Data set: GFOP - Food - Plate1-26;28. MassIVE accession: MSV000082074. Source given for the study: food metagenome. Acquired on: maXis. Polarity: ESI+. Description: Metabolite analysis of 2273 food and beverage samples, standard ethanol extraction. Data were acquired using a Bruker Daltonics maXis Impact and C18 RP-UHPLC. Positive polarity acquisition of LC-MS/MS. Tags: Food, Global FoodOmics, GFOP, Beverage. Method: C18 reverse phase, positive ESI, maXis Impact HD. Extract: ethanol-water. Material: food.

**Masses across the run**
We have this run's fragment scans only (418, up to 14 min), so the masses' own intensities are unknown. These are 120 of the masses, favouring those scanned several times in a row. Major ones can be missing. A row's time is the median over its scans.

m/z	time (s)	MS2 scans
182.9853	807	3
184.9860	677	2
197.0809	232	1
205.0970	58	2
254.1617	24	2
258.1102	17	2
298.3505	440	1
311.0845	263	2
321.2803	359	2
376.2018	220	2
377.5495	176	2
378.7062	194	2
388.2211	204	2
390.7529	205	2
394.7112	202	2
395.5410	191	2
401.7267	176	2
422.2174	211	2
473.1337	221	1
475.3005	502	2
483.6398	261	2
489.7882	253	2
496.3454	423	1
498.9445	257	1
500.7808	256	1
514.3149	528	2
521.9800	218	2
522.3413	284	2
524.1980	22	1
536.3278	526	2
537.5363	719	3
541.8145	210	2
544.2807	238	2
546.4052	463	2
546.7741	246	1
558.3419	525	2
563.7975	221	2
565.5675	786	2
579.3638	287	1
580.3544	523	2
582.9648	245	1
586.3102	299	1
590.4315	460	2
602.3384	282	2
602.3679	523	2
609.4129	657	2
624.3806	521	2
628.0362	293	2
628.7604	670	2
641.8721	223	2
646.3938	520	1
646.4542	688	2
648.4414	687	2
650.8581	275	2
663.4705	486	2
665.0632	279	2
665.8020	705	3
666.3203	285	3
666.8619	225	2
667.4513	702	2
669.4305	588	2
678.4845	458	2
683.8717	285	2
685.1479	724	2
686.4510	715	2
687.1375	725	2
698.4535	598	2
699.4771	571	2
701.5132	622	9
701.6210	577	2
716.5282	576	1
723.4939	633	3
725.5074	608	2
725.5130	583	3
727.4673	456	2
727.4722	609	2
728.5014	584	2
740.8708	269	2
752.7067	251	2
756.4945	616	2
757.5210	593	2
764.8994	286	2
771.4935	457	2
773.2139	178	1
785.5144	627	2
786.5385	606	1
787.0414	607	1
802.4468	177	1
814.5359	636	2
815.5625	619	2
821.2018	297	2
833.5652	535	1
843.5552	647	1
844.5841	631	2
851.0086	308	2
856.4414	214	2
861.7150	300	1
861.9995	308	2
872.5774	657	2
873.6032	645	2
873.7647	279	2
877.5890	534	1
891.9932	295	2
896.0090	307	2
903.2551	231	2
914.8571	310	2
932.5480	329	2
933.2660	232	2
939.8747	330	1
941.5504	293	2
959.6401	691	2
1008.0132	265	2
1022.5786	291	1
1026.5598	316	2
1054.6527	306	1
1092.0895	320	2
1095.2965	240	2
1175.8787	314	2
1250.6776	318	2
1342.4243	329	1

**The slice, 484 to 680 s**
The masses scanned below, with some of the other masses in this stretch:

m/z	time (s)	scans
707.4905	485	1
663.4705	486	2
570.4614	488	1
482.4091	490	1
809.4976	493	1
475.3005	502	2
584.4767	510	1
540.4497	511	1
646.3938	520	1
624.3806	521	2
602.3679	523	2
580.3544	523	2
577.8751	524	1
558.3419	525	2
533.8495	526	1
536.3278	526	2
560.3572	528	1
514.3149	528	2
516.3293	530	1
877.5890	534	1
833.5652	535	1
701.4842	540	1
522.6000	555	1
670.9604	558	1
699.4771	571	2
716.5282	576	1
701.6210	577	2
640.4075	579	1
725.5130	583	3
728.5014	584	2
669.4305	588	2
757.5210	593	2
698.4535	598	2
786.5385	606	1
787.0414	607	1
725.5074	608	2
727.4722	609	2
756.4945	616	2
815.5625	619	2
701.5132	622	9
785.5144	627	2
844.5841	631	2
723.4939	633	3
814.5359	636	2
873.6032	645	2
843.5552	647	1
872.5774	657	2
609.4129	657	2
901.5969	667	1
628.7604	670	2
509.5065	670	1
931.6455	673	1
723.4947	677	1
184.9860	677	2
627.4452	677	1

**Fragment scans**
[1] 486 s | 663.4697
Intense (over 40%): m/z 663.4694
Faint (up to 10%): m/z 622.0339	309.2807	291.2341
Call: Best ion formula, uncertain: C33H68NaO11+. This ion alone may not settle the call. (p = 0.76).
Annotated peaks:
- 663.4694 C33H68NaO11+ (precursor)
- 309.2807 C20H37O2+

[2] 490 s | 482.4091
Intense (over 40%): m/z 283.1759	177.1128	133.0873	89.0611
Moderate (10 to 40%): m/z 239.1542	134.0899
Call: Best ion formula, uncertain: C25H56NO7+. A better scan would help confirm this.

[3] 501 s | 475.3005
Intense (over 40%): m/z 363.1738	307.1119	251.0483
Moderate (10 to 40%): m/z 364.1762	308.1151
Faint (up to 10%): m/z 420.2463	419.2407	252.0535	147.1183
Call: C28H44O4P+; most likely C28H43O4P as [M+H]+. No structure assigned.

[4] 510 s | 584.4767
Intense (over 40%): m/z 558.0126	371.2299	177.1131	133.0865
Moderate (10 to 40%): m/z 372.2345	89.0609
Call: [M+NH4]+ of C30H62O9; a weak lead is CCCCCCCCCCCCCCOCCOCCOCCOCCOCCOCCOCCOCCO or something close to it. A better scan would help confirm this. (p = 0.51).
Annotated peaks:
- 371.2299 C16H35O9+
- 177.1131 C8H17O4+
- 133.0865 C6H13O3+

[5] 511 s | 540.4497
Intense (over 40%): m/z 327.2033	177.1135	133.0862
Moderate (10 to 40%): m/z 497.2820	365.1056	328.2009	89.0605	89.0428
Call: Best ion formula, uncertain: C28H62NO8+. A better scan would help confirm this. (p = 0.73).
Structure candidates for C28H58O8 [M+NH4]+, most likely first:
- 0.27 CCCCCCCCCCCCCCOCCOCCOCCOCCOCCOCCOCCO
- 0.73 other
Annotated peaks:
- 327.2033 C14H31O8+

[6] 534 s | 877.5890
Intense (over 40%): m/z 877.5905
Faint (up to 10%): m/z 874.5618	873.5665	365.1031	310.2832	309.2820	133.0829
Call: Best ion formula, uncertain: C44H86NaO15+. This ion alone may not settle the call.

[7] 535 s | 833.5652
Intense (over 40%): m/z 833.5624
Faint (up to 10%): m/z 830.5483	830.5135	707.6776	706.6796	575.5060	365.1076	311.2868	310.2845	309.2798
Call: Best ion formula, uncertain: C42H82NaO14+. This ion alone may not settle the call.

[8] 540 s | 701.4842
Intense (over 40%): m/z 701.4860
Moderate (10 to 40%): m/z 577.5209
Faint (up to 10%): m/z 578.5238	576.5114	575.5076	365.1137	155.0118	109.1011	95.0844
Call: Best ion formula, uncertain: C36H70NaO11+. This ion alone may not settle the call.

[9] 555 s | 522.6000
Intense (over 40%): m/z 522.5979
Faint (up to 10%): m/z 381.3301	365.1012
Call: Best ion formula, uncertain: C36H76N+. A better scan would help confirm this.

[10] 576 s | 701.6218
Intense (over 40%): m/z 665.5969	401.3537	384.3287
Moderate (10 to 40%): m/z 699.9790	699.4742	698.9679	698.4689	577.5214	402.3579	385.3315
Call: Best ion formula, uncertain: C44H81N2O4+.

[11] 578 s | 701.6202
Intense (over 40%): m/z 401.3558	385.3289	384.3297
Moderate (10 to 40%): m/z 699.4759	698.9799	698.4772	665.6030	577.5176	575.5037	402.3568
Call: Best ion formula, uncertain: C44H81N2O4+. A better scan would help confirm this.

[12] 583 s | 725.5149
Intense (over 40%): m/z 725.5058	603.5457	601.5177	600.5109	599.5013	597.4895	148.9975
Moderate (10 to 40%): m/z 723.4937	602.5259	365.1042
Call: C41H74O8P+; most likely C41H73O8P as [M+H]+. No structure assigned. (p = 0.83).
Annotated peaks:
- 725.5058 C41H74O8P+ (precursor)
- 602.5259 C39H70O4+•
- 601.5177 C39H69O4+
- 600.5109 C39H68O4+•
- 599.5013 C39H67O4+
- 597.4895 C39H65O4+

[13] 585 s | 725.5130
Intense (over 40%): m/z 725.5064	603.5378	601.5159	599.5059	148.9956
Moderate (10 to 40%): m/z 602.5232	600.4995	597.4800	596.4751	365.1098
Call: C41H74O8P+; most likely C41H73O8P as [M+H]+. No structure assigned. A better scan would help confirm this. (p = 0.84).
Annotated peaks:
- 725.5064 C41H74O8P+ (precursor)
- 603.5378 C39H71O4+
- 602.5232 C39H70O4+•
- 601.5159 C39H69O4+
- 599.5059 C39H67O4+

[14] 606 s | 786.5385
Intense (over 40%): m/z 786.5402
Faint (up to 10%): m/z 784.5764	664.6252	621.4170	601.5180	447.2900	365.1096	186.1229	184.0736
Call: Best ion formula, uncertain: C46H77NO7P+. A better scan would help confirm this. (p = 0.57).
Annotated peaks:
- 786.5402 C46H77NO7P+ (precursor)
- 601.5180 C39H69O4+
- 447.2900 C30H39O3+
- 184.0736 C5H15NO4P+

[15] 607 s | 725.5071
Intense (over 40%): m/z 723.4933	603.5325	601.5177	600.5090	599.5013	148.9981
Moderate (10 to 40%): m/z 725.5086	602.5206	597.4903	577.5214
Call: C41H74O8P+; most likely C41H73O8P as [M+H]+. No structure assigned. A better scan would help confirm this. (p = 0.75).
Annotated peaks:
- 725.5086 C41H74O8P+ (precursor)
- 603.5325 C39H71O4+
- 601.5177 C39H69O4+
- 600.5090 C39H68O4+•
- 599.5013 C39H67O4+
- 597.4903 C39H65O4+
- 577.5214 C37H69O4+

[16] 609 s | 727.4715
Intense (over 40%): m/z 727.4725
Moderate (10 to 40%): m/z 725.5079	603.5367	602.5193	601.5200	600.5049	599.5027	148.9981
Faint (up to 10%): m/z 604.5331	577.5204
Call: Not annotated.

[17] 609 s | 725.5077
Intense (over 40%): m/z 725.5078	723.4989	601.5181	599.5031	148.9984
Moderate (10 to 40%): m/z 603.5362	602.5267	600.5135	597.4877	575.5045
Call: Best ion formula, uncertain: C41H74O8P+. A better scan would help confirm this. (p = 0.83).
Annotated peaks:
- 725.5078 C41H74O8P+ (precursor)
- 603.5362 C39H71O4+
- 602.5267 C39H70O4+•
- 601.5181 C39H69O4+
- 600.5135 C39H68O4+•
- 599.5031 C39H67O4+
- 575.5045 C37H67O4+

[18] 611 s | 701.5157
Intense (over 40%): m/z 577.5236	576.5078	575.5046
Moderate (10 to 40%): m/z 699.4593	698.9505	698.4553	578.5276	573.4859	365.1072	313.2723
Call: [M+H]+ of C39H73O8P; a weak lead is CCCCCC=CCC=CCCCCCCCC(=O)OCC(COP(=O)(O)OCC)OC(=O)CCCCCCCCCCCCCCC or something close to it. (p = 0.52). Likely class: Glycerophospholipids.
Annotated peaks:
- 575.5046 C37H67O4+
- 573.4859 C37H65O4+
- 313.2723 C19H37O3+

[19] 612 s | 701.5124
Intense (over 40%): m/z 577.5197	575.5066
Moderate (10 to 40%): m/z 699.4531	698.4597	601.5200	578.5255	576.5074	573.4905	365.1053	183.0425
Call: [M+H]+ of C39H73O8P; a weak lead is CCCCCC=CCC=CCCCCCCCC(=O)OCC(COP(=O)(O)OCC)OC(=O)CCCCCCCCCCCCCCC or something close to it. (p = 0.53). Likely class: Glycerophospholipids.
Annotated peaks:
- 601.5200 C39H69O4+
- 577.5197 C37H69O4+
- 575.5066 C37H67O4+
- 573.4905 C37H65O4+
- 183.0425 C5H12O5P+

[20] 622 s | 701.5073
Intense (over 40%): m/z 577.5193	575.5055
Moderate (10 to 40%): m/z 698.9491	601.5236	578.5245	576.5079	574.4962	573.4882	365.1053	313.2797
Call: [M+H]+ of C39H73O8P; a weak lead is CCCCCC=CCC=CCCCCCCCC(=O)OCC(COP(=O)(O)OCC)OC(=O)CCCCCCCCCCCCCCC or something close to it. (p = 0.53). Likely class: Glycerophospholipids.
Annotated peaks:
- 577.5193 C37H69O4+
- 575.5055 C37H67O4+
- 574.4962 C37H66O4+•
- 573.4882 C37H65O4+

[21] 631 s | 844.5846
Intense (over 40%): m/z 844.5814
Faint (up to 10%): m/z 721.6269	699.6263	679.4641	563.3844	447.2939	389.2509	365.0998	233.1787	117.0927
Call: Best ion formula, uncertain: C49H83NO8P+. A better scan would help confirm this.

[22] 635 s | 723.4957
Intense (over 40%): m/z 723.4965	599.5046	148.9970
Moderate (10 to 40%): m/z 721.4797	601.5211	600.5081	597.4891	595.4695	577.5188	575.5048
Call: C39H73NaO8P+; most likely C39H73O8P as [M+Na]+. No structure assigned. This ion alone may not settle the call. (p = 0.71).
Annotated peaks:
- 723.4965 C39H73NaO8P+ (precursor)
- 599.5046 C37H68NaO4+
- 575.5048 C37H67O4+
- 148.9970 C2H7NaO4P+

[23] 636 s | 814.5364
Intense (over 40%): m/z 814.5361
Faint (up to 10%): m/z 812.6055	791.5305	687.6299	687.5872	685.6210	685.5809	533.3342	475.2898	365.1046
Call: Best ion formula, uncertain: C47H77NO8P+. A better scan would help confirm this.

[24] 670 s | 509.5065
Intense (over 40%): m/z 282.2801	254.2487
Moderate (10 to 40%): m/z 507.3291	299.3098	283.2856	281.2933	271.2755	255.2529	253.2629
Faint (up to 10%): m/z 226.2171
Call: [M+H]+ of C32H64N2O2; a weak lead is N-[2-(tetradecanoylamino)ethyl]hexadecanamide, CCCCCCCCCCCCCCCC(=O)NCCNC(=O)CCCCCCCCCCCCC or something close to it. (p = 0.50). Likely class: Fatty Acyls.
Annotated peaks:
- 282.2801 C18H36NO+
- 281.2933 C18H37N2+
- 271.2755 C16H35N2O+
- 254.2487 C16H32NO+
- 253.2629 C16H33N2+
- 226.2171 C14H28NO+

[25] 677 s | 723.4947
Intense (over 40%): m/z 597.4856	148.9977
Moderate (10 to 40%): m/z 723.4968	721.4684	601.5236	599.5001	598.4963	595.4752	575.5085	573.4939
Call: [M+Na]+ of C39H73O8P; a weak lead is CCCCCC=CCC=CCCCCCCCC(=O)OCC(COP(=O)(O)OCC)OC(=O)CCCCCCCCCCCCCCC or something close to it. (p = 0.52). Likely class: Glycerophospholipids.
Annotated peaks:
- 723.4968 C39H73NaO8P+ (precursor)
- 599.5001 C37H68NaO4+
- 598.4963 C37H67NaO4+•
- 148.9977 C2H7NaO4P+

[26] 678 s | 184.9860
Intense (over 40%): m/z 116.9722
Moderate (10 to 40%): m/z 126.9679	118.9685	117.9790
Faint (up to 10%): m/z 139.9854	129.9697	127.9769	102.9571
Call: Reads as inorganic or metal-containing ion. (p = 0.80)

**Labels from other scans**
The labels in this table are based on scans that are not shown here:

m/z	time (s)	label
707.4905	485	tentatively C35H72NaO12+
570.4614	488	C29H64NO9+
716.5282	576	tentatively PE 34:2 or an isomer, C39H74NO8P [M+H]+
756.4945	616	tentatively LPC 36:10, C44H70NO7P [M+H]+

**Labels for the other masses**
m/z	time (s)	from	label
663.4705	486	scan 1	tentatively C33H68NaO11+
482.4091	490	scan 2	tentatively C25H56NO7+
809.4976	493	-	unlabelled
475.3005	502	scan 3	probably C28H43O4P [M+H]+
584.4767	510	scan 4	tentatively CCCCCCCCCCCCCCOCCOCCOCCOCCOCCOCCOCCOCCO or an isomer, C30H62O9 [M+NH4]+, usually a lab contaminant
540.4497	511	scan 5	tentatively C28H62NO8+
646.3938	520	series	probably a PEG-type polymer or detergent, in a series with steps of C2H4O
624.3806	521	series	probably a PEG-type polymer or detergent, in a series with steps of C2H4O
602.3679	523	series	probably a PEG-type polymer or detergent, in a series with steps of C2H4O
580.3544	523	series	probably a PEG-type polymer or detergent, in a series with steps of C2H4O
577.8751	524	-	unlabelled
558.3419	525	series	probably a PEG-type polymer or detergent, in a series with steps of C2H4O
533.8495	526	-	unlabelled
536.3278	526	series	probably a PEG-type polymer or detergent, in a series with steps of C2H4O
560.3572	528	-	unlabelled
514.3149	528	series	probably a PEG-type polymer or detergent, in a series with steps of C2H4O
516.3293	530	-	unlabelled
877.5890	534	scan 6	tentatively C44H86NaO15+
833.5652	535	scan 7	tentatively C42H82NaO14+
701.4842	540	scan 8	tentatively C36H70NaO11+
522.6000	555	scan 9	tentatively C36H76N+
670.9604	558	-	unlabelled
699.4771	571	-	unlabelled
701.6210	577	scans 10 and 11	tentatively C44H81N2O4+
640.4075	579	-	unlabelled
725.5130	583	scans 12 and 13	probably C41H73O8P [M+H]+
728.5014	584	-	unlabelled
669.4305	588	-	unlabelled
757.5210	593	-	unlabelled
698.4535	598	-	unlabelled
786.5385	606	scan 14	tentatively C46H77NO7P+
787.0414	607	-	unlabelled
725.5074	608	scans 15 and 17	probably C41H73O8P [M+H]+
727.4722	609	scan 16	unlabelled
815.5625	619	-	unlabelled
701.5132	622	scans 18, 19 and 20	tentatively CCCCCC=CCC=CCCCCCCCC(=O)OCC(COP(=O)(O)OCC)OC(=O)CCCCCCCCCCCCCCC or an isomer, C39H73O8P [M+H]+
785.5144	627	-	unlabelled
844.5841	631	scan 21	tentatively C49H83NO8P+
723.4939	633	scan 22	probably C39H73O8P [M+Na]+
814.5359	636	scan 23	tentatively C47H77NO8P+
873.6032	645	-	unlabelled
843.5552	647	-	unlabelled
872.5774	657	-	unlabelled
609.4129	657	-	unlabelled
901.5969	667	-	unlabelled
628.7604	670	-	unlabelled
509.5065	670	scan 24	tentatively N-[2-(tetradecanoylamino)ethyl]hexadecanamide or an isomer, C32H64N2O2 [M+H]+, usually a lab contaminant
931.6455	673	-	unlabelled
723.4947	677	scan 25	tentatively CCCCCC=CCC=CCCCCCCCC(=O)OCC(COP(=O)(O)OCC)OC(=O)CCCCCCCCCCCCCCC or an isomer, C39H73O8P [M+Na]+
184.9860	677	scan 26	probably an inorganic or metal-containing ion
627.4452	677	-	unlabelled